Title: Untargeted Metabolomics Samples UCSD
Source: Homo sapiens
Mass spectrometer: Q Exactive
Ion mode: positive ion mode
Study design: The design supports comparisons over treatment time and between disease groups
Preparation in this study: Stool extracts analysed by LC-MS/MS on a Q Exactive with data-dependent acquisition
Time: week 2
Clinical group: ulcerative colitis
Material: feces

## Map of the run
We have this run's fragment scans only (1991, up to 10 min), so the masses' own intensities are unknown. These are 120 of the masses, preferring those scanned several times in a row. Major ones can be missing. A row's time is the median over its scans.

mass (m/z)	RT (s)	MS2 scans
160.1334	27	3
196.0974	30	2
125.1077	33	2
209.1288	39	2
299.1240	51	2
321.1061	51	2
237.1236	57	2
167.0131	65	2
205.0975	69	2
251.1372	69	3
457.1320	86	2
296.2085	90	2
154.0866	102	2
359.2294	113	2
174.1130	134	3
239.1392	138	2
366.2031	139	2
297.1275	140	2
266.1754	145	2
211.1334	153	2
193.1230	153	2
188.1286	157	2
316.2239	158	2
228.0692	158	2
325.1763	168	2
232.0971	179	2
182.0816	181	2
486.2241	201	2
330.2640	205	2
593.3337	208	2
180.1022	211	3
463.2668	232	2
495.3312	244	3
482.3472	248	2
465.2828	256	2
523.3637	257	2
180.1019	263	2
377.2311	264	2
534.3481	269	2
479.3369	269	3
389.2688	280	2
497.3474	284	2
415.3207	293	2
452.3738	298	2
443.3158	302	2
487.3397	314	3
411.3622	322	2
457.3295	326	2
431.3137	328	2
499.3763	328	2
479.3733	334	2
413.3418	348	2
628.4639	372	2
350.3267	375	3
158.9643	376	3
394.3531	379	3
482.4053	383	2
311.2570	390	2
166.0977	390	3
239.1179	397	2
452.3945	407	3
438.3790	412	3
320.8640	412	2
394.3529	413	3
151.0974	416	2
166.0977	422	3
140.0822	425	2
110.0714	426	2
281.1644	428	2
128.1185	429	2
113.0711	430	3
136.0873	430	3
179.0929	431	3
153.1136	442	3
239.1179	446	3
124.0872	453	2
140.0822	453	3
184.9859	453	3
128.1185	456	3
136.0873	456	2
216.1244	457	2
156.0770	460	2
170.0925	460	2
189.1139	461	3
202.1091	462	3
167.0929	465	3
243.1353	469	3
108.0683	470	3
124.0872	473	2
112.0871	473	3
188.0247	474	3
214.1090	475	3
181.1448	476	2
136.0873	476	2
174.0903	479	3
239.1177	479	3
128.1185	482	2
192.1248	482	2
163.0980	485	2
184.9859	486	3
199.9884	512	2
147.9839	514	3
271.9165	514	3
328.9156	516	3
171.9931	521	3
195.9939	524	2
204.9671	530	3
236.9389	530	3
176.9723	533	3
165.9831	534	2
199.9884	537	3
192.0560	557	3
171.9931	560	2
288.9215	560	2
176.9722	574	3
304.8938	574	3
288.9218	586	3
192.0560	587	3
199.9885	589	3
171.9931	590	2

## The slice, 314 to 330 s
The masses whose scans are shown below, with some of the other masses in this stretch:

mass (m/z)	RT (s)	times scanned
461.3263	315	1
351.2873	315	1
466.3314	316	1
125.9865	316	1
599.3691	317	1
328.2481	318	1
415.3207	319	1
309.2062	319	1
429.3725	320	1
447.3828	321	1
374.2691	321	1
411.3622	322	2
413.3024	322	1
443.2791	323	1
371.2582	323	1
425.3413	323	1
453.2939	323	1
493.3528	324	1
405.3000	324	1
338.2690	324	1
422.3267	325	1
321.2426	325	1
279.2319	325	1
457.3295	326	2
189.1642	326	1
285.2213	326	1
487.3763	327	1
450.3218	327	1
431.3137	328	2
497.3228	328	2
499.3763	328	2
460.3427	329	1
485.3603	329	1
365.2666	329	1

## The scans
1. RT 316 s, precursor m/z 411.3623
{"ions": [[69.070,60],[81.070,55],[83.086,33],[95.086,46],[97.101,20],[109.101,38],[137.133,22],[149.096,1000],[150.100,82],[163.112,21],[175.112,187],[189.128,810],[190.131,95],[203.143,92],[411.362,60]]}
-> [M+H]+ of C29H46O; a weak lead is CC(C)=CCCC(C)CCCC(C)=CCCC1(C)CCc2cc(C)c(C)c(C)c2O1 or something close to it. (p = 0.51). Class: Prenol lipids.
Chance of each structure:
- CC(C)=CCCC(C)CCCC(C)=CCCC1(C)CCc2cc(C)c(C)c(C)c2O1 as [M+H]+, p=9%
- CC(C)=CCCC(C)CCCC(C)CCCC1(C)CCc2c(C)c(O)c(C)c(C)c2O1 as [M+H-H2O]+, p=6%
- CC(C)=CCCC(C)CCCC(C)=CCCC1(C)CCc2c(C)cc(C)c(C)c2O1 as [M+H]+ (in silico), p=3%
- other, p=82%
Assigned peaks:
- m/z 69.070 C5H9+
- m/z 81.070 C6H9+
- m/z 95.086 C7H11+
- m/z 149.096 C10H13O+
- m/z 175.112 C12H15O+
- m/z 189.128 C13H17O+
- m/z 203.143 C14H19O+
- m/z 411.362 C29H47O+ precursor

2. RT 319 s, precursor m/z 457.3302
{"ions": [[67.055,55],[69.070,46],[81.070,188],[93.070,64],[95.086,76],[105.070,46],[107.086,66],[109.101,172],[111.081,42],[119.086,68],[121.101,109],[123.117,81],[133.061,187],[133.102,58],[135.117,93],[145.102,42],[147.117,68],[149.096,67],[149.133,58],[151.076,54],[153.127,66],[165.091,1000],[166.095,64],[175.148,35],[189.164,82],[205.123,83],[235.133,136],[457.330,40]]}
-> Ion formula probably C29H45O4+. (p = 0.82). Class: Prenol lipids.
Chance of each structure for C29H44O4 [M+H]+:
- CC(=CCCC(C)=CCCC1(C)CCc2c(C)c(O)c(C)c(C)c2O1)CCC=C(CO)CO, p=27%
- CC(=CCCC1(C)CCc2c(C)c(O)c(C)c(C)c2O1)CCC=C(C)CCCC(C)C(=O)O (in silico), p=7%
- other, p=66%
Assigned peaks:
- m/z 67.055 C5H7+
- m/z 69.070 C5H9+
- m/z 81.070 C6H9+
- m/z 93.070 C7H9+
- m/z 95.086 C7H11+
- m/z 105.070 C8H9+
- m/z 107.086 C8H11+
- m/z 109.101 C8H13+
- m/z 111.081 C7H11O+
- m/z 119.086 C9H11+
- m/z 121.101 C9H13+
- m/z 123.117 C9H15+
- m/z 133.102 C10H13+
- m/z 135.117 C10H15+
- m/z 145.102 C11H13+
- m/z 147.117 C11H15+
- m/z 149.096 C10H13O+
- m/z 149.133 C11H17+
- m/z 151.076 C9H11O2+
- m/z 153.127 C10H17O+
- m/z 165.091 C10H13O2+
- m/z 189.164 C14H21+
- m/z 205.123 C13H17O2+
- m/z 235.133 C14H19O3+
- m/z 457.330 C29H45O4+ precursor

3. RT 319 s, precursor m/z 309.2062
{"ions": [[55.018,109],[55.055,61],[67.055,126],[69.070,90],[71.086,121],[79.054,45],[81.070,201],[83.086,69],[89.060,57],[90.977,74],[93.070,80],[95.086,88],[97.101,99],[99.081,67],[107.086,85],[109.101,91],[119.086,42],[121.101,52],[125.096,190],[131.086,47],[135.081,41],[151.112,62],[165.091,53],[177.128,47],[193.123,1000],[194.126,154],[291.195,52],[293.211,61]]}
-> Tentatively the lipid FA 18:4;O2 (C18H28O4, [M+H]+). (p = 0.54).
Assigned peaks:
- m/z 55.018 C3H3O+
- m/z 55.055 C4H7+
- m/z 67.055 C5H7+
- m/z 69.070 C5H9+
- m/z 71.086 C5H11+
- m/z 79.054 C6H7+
- m/z 81.070 C6H9+
- m/z 83.086 C6H11+
- m/z 93.070 C7H9+
- m/z 95.086 C7H11+
- m/z 97.101 C7H13+
- m/z 99.081 C6H11O+
- m/z 107.086 C8H11+
- m/z 109.101 C8H13+
- m/z 119.086 C9H11+
- m/z 121.101 C9H13+
- m/z 125.096 C8H13O+
- m/z 131.086 C10H11+
- m/z 135.081 C9H11O+
- m/z 151.112 C10H15O+
- m/z 165.091 C10H13O2+
- m/z 177.128 C12H17O+
- m/z 193.123 C12H17O2+
- m/z 291.195 C18H27O3+ (H2O lost)

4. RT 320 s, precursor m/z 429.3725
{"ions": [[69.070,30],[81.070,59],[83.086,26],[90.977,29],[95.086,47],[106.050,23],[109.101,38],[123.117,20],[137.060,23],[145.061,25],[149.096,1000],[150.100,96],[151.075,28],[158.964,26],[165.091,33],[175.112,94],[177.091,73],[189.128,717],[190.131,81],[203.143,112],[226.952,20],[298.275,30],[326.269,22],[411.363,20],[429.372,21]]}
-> The ion is C29H49O2+. (p = 1.00). Class: Prenol lipids.
Assigned peaks:
- m/z 81.070 C6H9+
- m/z 95.086 C7H11+
- m/z 149.096 C10H13O+
- m/z 175.112 C12H15O+
- m/z 177.091 C11H13O2+
- m/z 189.128 C13H17O+
- m/z 203.143 C14H19O+
- m/z 429.372 C29H49O2+ precursor

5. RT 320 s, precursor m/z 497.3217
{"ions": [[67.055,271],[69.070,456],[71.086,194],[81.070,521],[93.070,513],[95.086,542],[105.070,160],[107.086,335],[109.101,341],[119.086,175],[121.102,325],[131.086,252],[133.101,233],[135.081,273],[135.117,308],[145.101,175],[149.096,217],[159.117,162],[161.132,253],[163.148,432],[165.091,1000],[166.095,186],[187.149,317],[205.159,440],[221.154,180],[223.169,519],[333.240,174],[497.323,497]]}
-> Ion formula probably C29H46NaO5+. Another ion of the same compound would help confirm this. (p = 0.82).
Assigned peaks:
- m/z 67.055 C5H7+
- m/z 69.070 C5H9+
- m/z 71.086 C5H11+
- m/z 81.070 C6H9+
- m/z 93.070 C7H9+
- m/z 95.086 C7H11+
- m/z 105.070 C8H9+
- m/z 107.086 C8H11+
- m/z 109.101 C8H13+
- m/z 119.086 C9H11+
- m/z 121.102 C9H13+
- m/z 131.086 C10H11+
- m/z 133.101 C10H13+
- m/z 135.081 C9H11O+
- m/z 135.117 C10H15+
- m/z 145.101 C11H13+
- m/z 149.096 C10H13O+
- m/z 159.117 C12H15+
- m/z 161.132 C12H17+
- m/z 163.148 C12H19+
- m/z 165.091 C10H13O2+
- m/z 187.149 C14H19+
- m/z 205.159 C14H21O+
- m/z 221.154 C14H21O2+
- m/z 223.169 C14H23O2+
- m/z 333.240 C19H34NaO3+
- m/z 497.323 C29H46NaO5+ precursor

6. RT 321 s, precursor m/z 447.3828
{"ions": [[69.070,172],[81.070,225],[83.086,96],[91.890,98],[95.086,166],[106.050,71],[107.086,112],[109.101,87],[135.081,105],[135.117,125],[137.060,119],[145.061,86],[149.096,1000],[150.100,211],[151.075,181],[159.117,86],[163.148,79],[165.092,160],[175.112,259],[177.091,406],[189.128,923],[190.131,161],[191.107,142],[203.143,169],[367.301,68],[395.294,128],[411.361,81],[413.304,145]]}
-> Ion formula probably C29H51O3+. (p = 0.69).
Chance of each structure for C29H50O3 [M+H]+:
- Tocopherylquinone, CC1=C(C)C(=O)C(CCC(C)(O)CCCC(C)CCCC(C)CCCC(C)C)=C(C)C1=O, p=25%
- other, p=75%
Assigned peaks:
- m/z 69.070 C5H9+
- m/z 81.070 C6H9+
- m/z 83.086 C6H11+
- m/z 95.086 C7H11+
- m/z 107.086 C8H11+
- m/z 109.101 C8H13+
- m/z 135.081 C9H11O+
- m/z 135.117 C10H15+
- m/z 137.060 C8H9O2+
- m/z 149.096 C10H13O+
- m/z 151.075 C9H11O2+
- m/z 159.117 C12H15+
- m/z 163.148 C12H19+
- m/z 165.092 C10H13O2+
- m/z 175.112 C12H15O+
- m/z 177.091 C11H13O2+
- m/z 189.128 C13H17O+
- m/z 191.107 C12H15O2+
- m/z 203.143 C14H19O+
- m/z 367.301 C26H39O+
- m/z 411.361 C29H47O+ (2 H2O lost)

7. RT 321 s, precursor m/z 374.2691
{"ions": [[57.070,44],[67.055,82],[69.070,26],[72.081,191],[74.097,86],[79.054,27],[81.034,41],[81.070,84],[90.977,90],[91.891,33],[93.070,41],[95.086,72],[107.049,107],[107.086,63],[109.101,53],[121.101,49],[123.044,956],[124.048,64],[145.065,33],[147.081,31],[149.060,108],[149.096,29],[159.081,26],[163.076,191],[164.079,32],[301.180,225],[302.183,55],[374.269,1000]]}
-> Ion C23H36NO3+, likely [M+H]+ of C23H35NO3; structure open. (p = 0.96). Class: Phenols.
Chance of each structure for C23H35NO3 [M+H]+:
- CC(C)CNC(=O)C=CC=CCCCCCCCCc1ccc(O)c(O)c1 (in silico), p=20%
- other, p=80%
Assigned peaks:
- m/z 57.070 C4H9+
- m/z 67.055 C5H7+
- m/z 72.081 C4H10N+
- m/z 74.097 C4H12N+
- m/z 81.034 C5H5O+
- m/z 81.070 C6H9+
- m/z 93.070 C7H9+
- m/z 95.086 C7H11+
- m/z 107.049 C7H7O+
- m/z 107.086 C8H11+
- m/z 109.101 C8H13+
- m/z 121.101 C9H13+
- m/z 123.044 C7H7O2+
- m/z 149.060 C9H9O2+
- m/z 163.076 C10H11O2+
- m/z 301.180 C19H25O3+ (C4H11N lost)
- m/z 374.269 C23H36NO3+ precursor

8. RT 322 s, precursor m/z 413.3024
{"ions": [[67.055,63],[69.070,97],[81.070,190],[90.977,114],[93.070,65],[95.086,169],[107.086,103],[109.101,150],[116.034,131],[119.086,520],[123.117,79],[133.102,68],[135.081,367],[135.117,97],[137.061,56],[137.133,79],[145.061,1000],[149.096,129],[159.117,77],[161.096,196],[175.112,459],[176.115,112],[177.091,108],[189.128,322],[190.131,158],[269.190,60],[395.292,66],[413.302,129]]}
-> Formula candidates: C22H41N2O5+, score 0.76. Top candidate: [M+H]+ of C22H40N2O5. Assuming C22H41N2O5+: fragments: 395.292 C22H39N2O4+, 269.190 C19H25O+, 189.128 C13H17O+, 177.091 C11H13O2+, 175.112 C12H15O+, 161.096 C11H13O+, 159.117 C12H15+, 149.096 C10H13O+, 145.061 C5H9N2O3+, 137.133 C10H17+, 137.061 C8H9O2+, 135.117 C10H15+, 135.081 C9H11O+, 133.102 C10H13+, 123.117 C9H15+, 119.086 C9H11+, 116.034 C4H6NO3+, 109.101 C8H13+, 107.086 C8H11+, 95.086 C7H11+, 93.070 C7H9+, 81.070 C6H9+, 69.070 C5H9+, 67.055 C5H7+.

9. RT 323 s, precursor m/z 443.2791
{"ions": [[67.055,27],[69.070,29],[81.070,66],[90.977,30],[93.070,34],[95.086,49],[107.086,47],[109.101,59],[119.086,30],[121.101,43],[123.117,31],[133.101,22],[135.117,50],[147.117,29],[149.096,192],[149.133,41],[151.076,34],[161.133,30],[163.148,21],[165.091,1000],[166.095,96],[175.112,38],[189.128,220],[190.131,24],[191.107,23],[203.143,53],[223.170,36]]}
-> Formula candidates: C27H39O5+, score 0.87. Assuming C27H39O5+: assigned ions: 203.143 C14H19O+, 189.128 C13H17O+, 165.091 C10H13O2+, 149.133 C11H17+, 149.096 C10H13O+, 135.117 C10H15+, 121.101 C9H13+, 109.101 C8H13+, 107.086 C8H11+, 95.086 C7H11+, 81.070 C6H9+.

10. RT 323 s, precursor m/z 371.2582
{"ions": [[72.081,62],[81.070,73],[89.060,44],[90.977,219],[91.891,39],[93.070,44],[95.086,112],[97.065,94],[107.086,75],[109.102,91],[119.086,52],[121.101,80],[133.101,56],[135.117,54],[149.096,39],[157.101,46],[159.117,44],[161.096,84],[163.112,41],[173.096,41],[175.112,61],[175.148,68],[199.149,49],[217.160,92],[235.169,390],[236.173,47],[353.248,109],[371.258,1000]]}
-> [M+H]+ of C24H34O3; best candidate, uncertain: 3-oxochola-4,6-dien-24-oate, CC(CCC(=O)O)C1CCC2C3C=CC4=CC(=O)CCC4(C)C3CCC12C. (p = 0.58). Class: Steroids and steroid derivatives.
Chance of each structure for C24H34O3 [M+H]+:
- 3-oxochola-4,6-dien-24-oate, CC(CCC(=O)O)C1CCC2C3C=CC4=CC(=O)CCC4(C)C3CCC12C, p=58%
- CC(CC(=O)O)C1CCC2C3C=CC4=CC(=O)CC(C)C4(C)C3CCC12C, p=9%
- CC(CCC(=O)O)C1CCC2C3C=CC4=CCCC(=O)C4(C)C3CCC12C, p=7%
- CC(=O)OCC(C)C1CCC2C3C=CC4=CC(=O)CCC4(C)C3CCC12C, p=5%
- other, p=21%
Assigned peaks:
- m/z 81.070 C6H9+
- m/z 93.070 C7H9+
- m/z 95.086 C7H11+
- m/z 97.065 C6H9O+
- m/z 107.086 C8H11+
- m/z 109.102 C8H13+
- m/z 119.086 C9H11+
- m/z 121.101 C9H13+
- m/z 133.101 C10H13+
- m/z 135.117 C10H15+
- m/z 149.096 C10H13O+
- m/z 157.101 C12H13+
- m/z 159.117 C12H15+
- m/z 161.096 C11H13O+
- m/z 163.112 C11H15O+
- m/z 173.096 C12H13O+
- m/z 175.112 C12H15O+
- m/z 175.148 C13H19+
- m/z 199.149 C15H19+
- m/z 217.160 C15H21O+
- m/z 235.169 C15H23O2+
- m/z 353.248 C24H33O2+ (H2O lost)
- m/z 371.258 C24H35O3+ precursor

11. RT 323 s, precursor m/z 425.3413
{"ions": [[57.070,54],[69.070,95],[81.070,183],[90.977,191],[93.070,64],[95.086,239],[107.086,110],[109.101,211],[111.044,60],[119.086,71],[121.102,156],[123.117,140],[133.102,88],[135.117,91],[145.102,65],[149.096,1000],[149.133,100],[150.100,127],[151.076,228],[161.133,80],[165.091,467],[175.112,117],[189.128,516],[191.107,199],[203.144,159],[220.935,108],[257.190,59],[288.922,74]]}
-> [M+H]+ of C29H44O2; a weak lead is alpha-Tocotrienol, CC(C)=CCCC(C)=CCCC(C)=CCCC1(C)CCc2c(C)c(O)c(C)c(C)c2O1 or something close to it. (p = 0.51). Class: Prenol lipids.
Chance of each structure for C29H44O2 [M+H]+:
- alpha-Tocotrienol, CC(C)=CCCC(C)=CCCC(C)=CCCC1(C)CCc2c(C)c(O)c(C)c(C)c2O1, p=42%
- CC(=CCCC(C)=CCCC(C)=CCCC1(C)CCc2c(C)cc(C)c(C)c2O1)CO (in silico), p=10%
- other, p=48%
Assigned peaks:
- m/z 57.070 C4H9+
- m/z 69.070 C5H9+
- m/z 81.070 C6H9+
- m/z 93.070 C7H9+
- m/z 95.086 C7H11+
- m/z 107.086 C8H11+
- m/z 109.101 C8H13+
- m/z 111.044 C6H7O2+
- m/z 119.086 C9H11+
- m/z 121.102 C9H13+
- m/z 123.117 C9H15+
- m/z 133.102 C10H13+
- m/z 135.117 C10H15+
- m/z 145.102 C11H13+
- m/z 149.096 C10H13O+
- m/z 149.133 C11H17+
- m/z 151.076 C9H11O2+
- m/z 161.133 C12H17+
- m/z 165.091 C10H13O2+
- m/z 175.112 C12H15O+
- m/z 189.128 C13H17O+
- m/z 191.107 C12H15O2+
- m/z 203.144 C14H19O+
- m/z 257.190 C18H25O+

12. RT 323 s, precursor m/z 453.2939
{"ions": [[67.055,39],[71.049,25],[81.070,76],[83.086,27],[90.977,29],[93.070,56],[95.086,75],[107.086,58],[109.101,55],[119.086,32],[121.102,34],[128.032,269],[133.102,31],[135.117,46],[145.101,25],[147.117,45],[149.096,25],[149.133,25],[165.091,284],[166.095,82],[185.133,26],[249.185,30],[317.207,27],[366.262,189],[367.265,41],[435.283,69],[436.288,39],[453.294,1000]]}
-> Ion C22H42N2NaO6+, likely [M+Na]+ of C22H42N2O6; structure open. This scan alone may not settle the call. (p = 0.88).
Chance of each structure for C22H42N2O6 [M+Na]+:
- N-3-hydroxy-13-methyl-hexadecanoyl glycyl-serine, CC(C)CCCCCCCCCCCC(O)CC(=O)NCC(=O)NC(CO)C(=O)O, p=9%
- CCCCCCCCCCCCCCCC(=O)NC(CO)C(=O)NC(CO)C(=O)O (in silico), p=4%
- other, p=87%
Assigned peaks:
- m/z 67.055 C5H7+
- m/z 71.049 C4H7O+
- m/z 81.070 C6H9+
- m/z 83.086 C6H11+
- m/z 93.070 C7H9+
- m/z 95.086 C7H11+
- m/z 107.086 C8H11+
- m/z 109.101 C8H13+
- m/z 119.086 C9H11+
- m/z 121.102 C9H13+
- m/z 128.032 C3H7NNaO3+
- m/z 133.102 C10H13+
- m/z 135.117 C10H15+
- m/z 145.101 C11H13+
- m/z 147.117 C11H15+
- m/z 149.096 C10H13O+
- m/z 149.133 C11H17+
- m/z 165.091 C10H13O2+
- m/z 185.133 C14H17+
- m/z 249.185 C16H25O2+
- m/z 317.207 C15H29N2O5+
- m/z 366.262 C19H37NNaO4+ (C3H5NO2 lost)
- m/z 435.283 C22H40N2NaO5+ (H2O lost)
- m/z 453.294 C22H42N2NaO6+ precursor

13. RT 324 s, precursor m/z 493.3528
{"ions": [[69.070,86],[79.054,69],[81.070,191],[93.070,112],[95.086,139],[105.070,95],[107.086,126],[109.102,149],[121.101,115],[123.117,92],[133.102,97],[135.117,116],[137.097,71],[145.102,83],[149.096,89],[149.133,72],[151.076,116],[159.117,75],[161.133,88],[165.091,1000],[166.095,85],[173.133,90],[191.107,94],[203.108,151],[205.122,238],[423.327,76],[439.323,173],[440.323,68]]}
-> The ion is C29H49O6+. (p = 0.98). Class: Prenol lipids.
Assigned peaks:
- m/z 69.070 C5H9+
- m/z 79.054 C6H7+
- m/z 81.070 C6H9+
- m/z 93.070 C7H9+
- m/z 95.086 C7H11+
- m/z 105.070 C8H9+
- m/z 107.086 C8H11+
- m/z 109.102 C8H13+
- m/z 121.101 C9H13+
- m/z 123.117 C9H15+
- m/z 133.102 C10H13+
- m/z 135.117 C10H15+
- m/z 137.097 C9H13O+
- m/z 145.102 C11H13+
- m/z 149.096 C10H13O+
- m/z 149.133 C11H17+
- m/z 151.076 C9H11O2+
- m/z 159.117 C12H15+
- m/z 161.133 C12H17+
- m/z 165.091 C10H13O2+
- m/z 173.133 C13H17+
- m/z 191.107 C12H15O2+
- m/z 203.108 C13H15O2+
- m/z 205.122 C13H17O2+
- m/z 439.323 C29H43O3+ (3 H2O lost)

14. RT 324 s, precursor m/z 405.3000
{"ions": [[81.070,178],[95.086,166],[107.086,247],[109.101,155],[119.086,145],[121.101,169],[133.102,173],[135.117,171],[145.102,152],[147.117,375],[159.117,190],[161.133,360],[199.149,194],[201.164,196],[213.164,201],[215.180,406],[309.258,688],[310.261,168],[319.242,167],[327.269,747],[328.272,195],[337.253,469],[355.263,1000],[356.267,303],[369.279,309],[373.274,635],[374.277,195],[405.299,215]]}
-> Neutral formula C25H40O4 ([M+H]+); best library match methyl (3alpha)-3-hydroxy-12-oxocholan-24-oate, SMILES COC(=O)CCC(C)C1CCC2C3CCC4CC(O)CCC4(C)C3CC(=O)C12C. Compound class: Steroids and steroid derivatives.
Assigned peaks:
- m/z 81.070 C6H9+
- m/z 95.086 C7H11+
- m/z 107.086 C8H11+
- m/z 109.101 C8H13+
- m/z 119.086 C9H11+
- m/z 121.101 C9H13+
- m/z 133.102 C10H13+
- m/z 135.117 C10H15+
- m/z 145.102 C11H13+
- m/z 147.117 C11H15+
- m/z 159.117 C12H15+
- m/z 161.133 C12H17+
- m/z 199.149 C15H19+
- m/z 201.164 C15H21+
- m/z 213.164 C16H21+
- m/z 215.180 C16H23+
- m/z 309.258 C23H33+
- m/z 319.242 C24H31+
- m/z 327.269 C23H35O+ (C2H6O3 lost)
- m/z 337.253 C24H33O+
- m/z 355.263 C24H35O2+
- m/z 369.279 C25H37O2+ (2 H2O lost)
- m/z 373.274 C24H37O3+ (CH4O lost)
- m/z 405.299 C25H41O4+ precursor

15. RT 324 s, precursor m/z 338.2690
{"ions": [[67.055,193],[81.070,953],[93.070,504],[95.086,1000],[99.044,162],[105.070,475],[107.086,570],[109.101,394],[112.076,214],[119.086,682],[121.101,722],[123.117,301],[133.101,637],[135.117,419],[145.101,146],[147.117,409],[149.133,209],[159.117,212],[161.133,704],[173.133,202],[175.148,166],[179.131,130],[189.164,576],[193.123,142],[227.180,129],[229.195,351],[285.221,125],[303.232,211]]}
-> The ion is C20H36NO3+. (p = 1.00).
Assigned peaks:
- m/z 67.055 C5H7+
- m/z 81.070 C6H9+
- m/z 93.070 C7H9+
- m/z 95.086 C7H11+
- m/z 99.044 C5H7O2+
- m/z 105.070 C8H9+
- m/z 107.086 C8H11+
- m/z 109.101 C8H13+
- m/z 119.086 C9H11+
- m/z 121.101 C9H13+
- m/z 123.117 C9H15+
- m/z 133.101 C10H13+
- m/z 135.117 C10H15+
- m/z 145.101 C11H13+
- m/z 147.117 C11H15+
- m/z 149.133 C11H17+
- m/z 159.117 C12H15+
- m/z 161.133 C12H17+
- m/z 173.133 C13H17+
- m/z 175.148 C13H19+
- m/z 179.131 C11H17NO+•
- m/z 189.164 C14H21+
- m/z 193.123 C12H17O2+
- m/z 227.180 C17H23+
- m/z 229.195 C17H25+
- m/z 285.221 C20H29O+ (2 H2O + NH3 lost)
- m/z 303.232 C20H31O2+ (H2O + NH3 lost)

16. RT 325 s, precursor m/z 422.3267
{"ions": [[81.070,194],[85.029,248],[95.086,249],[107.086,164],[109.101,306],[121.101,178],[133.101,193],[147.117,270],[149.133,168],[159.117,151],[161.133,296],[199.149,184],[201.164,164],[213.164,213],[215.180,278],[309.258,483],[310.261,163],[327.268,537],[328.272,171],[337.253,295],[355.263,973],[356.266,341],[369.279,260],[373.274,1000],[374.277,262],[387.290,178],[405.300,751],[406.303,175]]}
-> Appears at about the same time as scan 14, and the two masses fit one molecule, C25H40O4, as [M+H]+ there and [M+NH4]+ here. So this ion is probably C25H44NO4+.
Assigned peaks:
- m/z 81.070 C6H9+
- m/z 85.029 C4H5O2+
- m/z 95.086 C7H11+
- m/z 107.086 C8H11+
- m/z 109.101 C8H13+
- m/z 121.101 C9H13+
- m/z 133.101 C10H13+
- m/z 147.117 C11H15+
- m/z 149.133 C11H17+
- m/z 159.117 C12H15+
- m/z 161.133 C12H17+
- m/z 199.149 C15H19+
- m/z 201.164 C15H21+
- m/z 213.164 C16H21+
- m/z 215.180 C16H23+
- m/z 309.258 C23H33+
- m/z 327.268 C23H35O+
- m/z 337.253 C24H33O+
- m/z 355.263 C24H35O2+
- m/z 369.279 C25H37O2+ (2 H2O + NH3 lost)
- m/z 373.274 C24H37O3+
- m/z 387.290 C25H39O3+ (H2O + NH3 lost)
- m/z 405.300 C25H41O4+ (NH3 lost)

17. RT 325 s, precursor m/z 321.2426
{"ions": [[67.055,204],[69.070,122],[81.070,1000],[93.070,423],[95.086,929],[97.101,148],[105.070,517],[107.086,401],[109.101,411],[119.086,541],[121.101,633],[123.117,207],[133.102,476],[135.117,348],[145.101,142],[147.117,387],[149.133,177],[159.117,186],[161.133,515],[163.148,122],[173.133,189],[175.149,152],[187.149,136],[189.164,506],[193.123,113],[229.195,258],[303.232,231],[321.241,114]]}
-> Ion C20H33O3+, likely [M+H]+ of C20H32O3; structure open. (p = 0.80).
Assigned peaks:
- m/z 67.055 C5H7+
- m/z 69.070 C5H9+
- m/z 81.070 C6H9+
- m/z 93.070 C7H9+
- m/z 95.086 C7H11+
- m/z 97.101 C7H13+
- m/z 105.070 C8H9+
- m/z 107.086 C8H11+
- m/z 109.101 C8H13+
- m/z 119.086 C9H11+
- m/z 121.101 C9H13+
- m/z 123.117 C9H15+
- m/z 133.102 C10H13+
- m/z 135.117 C10H15+
- m/z 145.101 C11H13+
- m/z 147.117 C11H15+
- m/z 149.133 C11H17+
- m/z 159.117 C12H15+
- m/z 161.133 C12H17+
- m/z 163.148 C12H19+
- m/z 173.133 C13H17+
- m/z 175.149 C13H19+
- m/z 187.149 C14H19+
- m/z 189.164 C14H21+
- m/z 193.123 C12H17O2+
- m/z 229.195 C17H25+ (C3H8O3 lost)
- m/z 303.232 C20H31O2+ (H2O lost)
- m/z 321.241 C20H33O3+ precursor

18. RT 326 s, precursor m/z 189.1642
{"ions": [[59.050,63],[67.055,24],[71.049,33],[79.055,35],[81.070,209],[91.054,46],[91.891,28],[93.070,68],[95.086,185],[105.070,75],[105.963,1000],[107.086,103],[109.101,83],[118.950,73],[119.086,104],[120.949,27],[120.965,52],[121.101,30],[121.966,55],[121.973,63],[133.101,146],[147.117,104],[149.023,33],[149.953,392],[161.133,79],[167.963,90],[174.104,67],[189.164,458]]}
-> The ion is C14H21+.

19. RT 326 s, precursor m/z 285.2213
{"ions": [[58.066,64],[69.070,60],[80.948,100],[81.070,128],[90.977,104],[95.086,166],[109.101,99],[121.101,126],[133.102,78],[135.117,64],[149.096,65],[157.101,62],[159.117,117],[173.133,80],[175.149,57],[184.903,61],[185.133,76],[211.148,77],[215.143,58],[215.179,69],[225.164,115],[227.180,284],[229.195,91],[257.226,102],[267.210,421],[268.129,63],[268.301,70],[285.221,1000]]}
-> Appears at about the same time as scan 17, and the two masses fit one molecule, C20H32O3, as [M+H]+ there and [M+H-2H2O]+ here. That would make the ion C20H29O+.
Assigned peaks:
- m/z 69.070 C5H9+
- m/z 81.070 C6H9+
- m/z 95.086 C7H11+
- m/z 109.101 C8H13+
- m/z 121.101 C9H13+
- m/z 133.102 C10H13+
- m/z 135.117 C10H15+
- m/z 149.096 C10H13O+
- m/z 157.101 C12H13+
- m/z 159.117 C12H15+
- m/z 173.133 C13H17+
- m/z 175.149 C13H19+
- m/z 185.133 C14H17+
- m/z 211.148 C16H19+ (C4H10O lost)
- m/z 215.143 C15H19O+ (C5H10 lost)
- m/z 215.179 C16H23+ (C4H6O lost)
- m/z 225.164 C17H21+ (C3H8O lost)
- m/z 227.180 C17H23+ (C3H6O lost)
- m/z 229.195 C17H25+ (C3H4O lost)
- m/z 257.226 C19H29+ (CO lost)
- m/z 267.210 C20H27+ (H2O lost)
- m/z 285.221 C20H29O+ precursor

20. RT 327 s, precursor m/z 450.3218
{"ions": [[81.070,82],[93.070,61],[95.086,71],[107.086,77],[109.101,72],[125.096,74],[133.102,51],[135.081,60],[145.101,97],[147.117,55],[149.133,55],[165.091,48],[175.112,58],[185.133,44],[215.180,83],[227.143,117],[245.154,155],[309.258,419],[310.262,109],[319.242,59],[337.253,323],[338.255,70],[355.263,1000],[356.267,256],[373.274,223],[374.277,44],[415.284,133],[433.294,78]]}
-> [M+NH4]+ of C26H40O5; best candidate, uncertain: CC(=O)OC1CCC2(C)C(CCC3C2CC(=O)C2(C)C(C(C)CCC(=O)O)CCC32)C1. (p = 0.53). Class: Steroids and steroid derivatives.
Chance of each structure for C26H40O5 [M+NH4]+:
- CC(=O)OC1CCC2(C)C(CCC3C2CC(=O)C2(C)C(C(C)CCC(=O)O)CCC32)C1, p=53%
- CC(=O)OC1CCC2(C)C(CC(=O)C3C2CCC2(C)C(C(C)CCC(=O)O)CCC32)C1, p=3%
- other, p=44%
Assigned peaks:
- m/z 81.070 C6H9+
- m/z 93.070 C7H9+
- m/z 95.086 C7H11+
- m/z 107.086 C8H11+
- m/z 109.101 C8H13+
- m/z 125.096 C8H13O+
- m/z 133.102 C10H13+
- m/z 135.081 C9H11O+
- m/z 145.101 C11H13+
- m/z 147.117 C11H15+
- m/z 149.133 C11H17+
- m/z 165.091 C10H13O2+
- m/z 175.112 C12H15O+
- m/z 185.133 C14H17+
- m/z 215.180 C16H23+
- m/z 227.143 C16H19O+
- m/z 245.154 C16H21O2+
- m/z 309.258 C23H33+
- m/z 319.242 C24H31+
- m/z 337.253 C24H33O+
- m/z 355.263 C24H35O2+
- m/z 373.274 C24H37O3+ (C2H7NO2 lost)
- m/z 415.284 C26H39O4+ (H2O + NH3 lost)
- m/z 433.294 C26H41O5+ (NH3 lost)

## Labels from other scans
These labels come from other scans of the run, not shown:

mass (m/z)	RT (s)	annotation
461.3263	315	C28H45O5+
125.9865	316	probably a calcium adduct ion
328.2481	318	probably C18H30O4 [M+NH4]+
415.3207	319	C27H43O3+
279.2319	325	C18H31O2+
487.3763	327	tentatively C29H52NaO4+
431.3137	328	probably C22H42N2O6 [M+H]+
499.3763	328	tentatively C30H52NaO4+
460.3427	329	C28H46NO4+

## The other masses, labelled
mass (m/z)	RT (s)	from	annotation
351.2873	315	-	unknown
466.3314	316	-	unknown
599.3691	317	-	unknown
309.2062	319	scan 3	tentatively FA 18:4;O2, C18H28O4 [M+H]+
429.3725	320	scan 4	C29H49O2+
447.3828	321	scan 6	tentatively C29H51O3+
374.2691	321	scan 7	probably C23H35NO3 [M+H]+
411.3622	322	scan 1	tentatively CC(C)=CCCC(C)CCCC(C)=CCCC1(C)CCc2cc(C)c(C)c(C)c2O1 or an isomer, C29H46O [M+H]+
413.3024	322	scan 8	unknown
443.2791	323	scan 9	unknown
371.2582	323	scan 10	tentatively 3-oxochola-4,6-dien-24-oate, C24H34O3 [M+H]+
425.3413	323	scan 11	tentatively alpha-Tocotrienol or an isomer, C29H44O2 [M+H]+
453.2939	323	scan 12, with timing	probably [M+Na]+ of the molecule that gives 431.3137 (C22H42N2O6)
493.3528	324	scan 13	C29H49O6+
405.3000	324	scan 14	putatively methyl (3alpha)-3-hydroxy-12-oxocholan-24-oate, C25H40O4 [M+H]+
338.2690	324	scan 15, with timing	probably [M+NH4]+ of the molecule that gives 321.2426 (C20H32O3)
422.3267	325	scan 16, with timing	probably [M+NH4]+ of the molecule that gives 405.3000 (C25H40O4)
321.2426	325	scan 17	probably C20H32O3 [M+H]+
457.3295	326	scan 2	tentatively C29H45O4+
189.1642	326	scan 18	probably C14H21+
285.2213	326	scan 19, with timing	probably [M+H-2H2O]+ of the molecule that gives 321.2426 (C20H32O3)
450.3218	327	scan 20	tentatively CC(=O)OC1CCC2(C)C(CCC3C2CC(=O)C2(C)C(C(C)CCC(=O)O)CCC32)C1, C26H40O5 [M+NH4]+
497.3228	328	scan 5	tentatively C29H46NaO5+
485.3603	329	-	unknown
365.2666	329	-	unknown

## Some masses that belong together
- At 324 s, 2 masses probably come from one molecule, putatively methyl (3alpha)-3-hydroxy-12-oxocholan-24-oate (C25H40O4): 405.3000 [M+H]+ and 422.3267 [M+NH4]+.
- At 325 s, 3 masses probably come from one molecule, C20H32O3: 321.2426 [M+H]+, 338.2690 [M+NH4]+ and 285.2213 [M+H-2H2O]+.
- At 328 s, 2 masses probably come from one molecule, C22H42N2O6: 431.3137 [M+H]+ and 453.2939 [M+Na]+.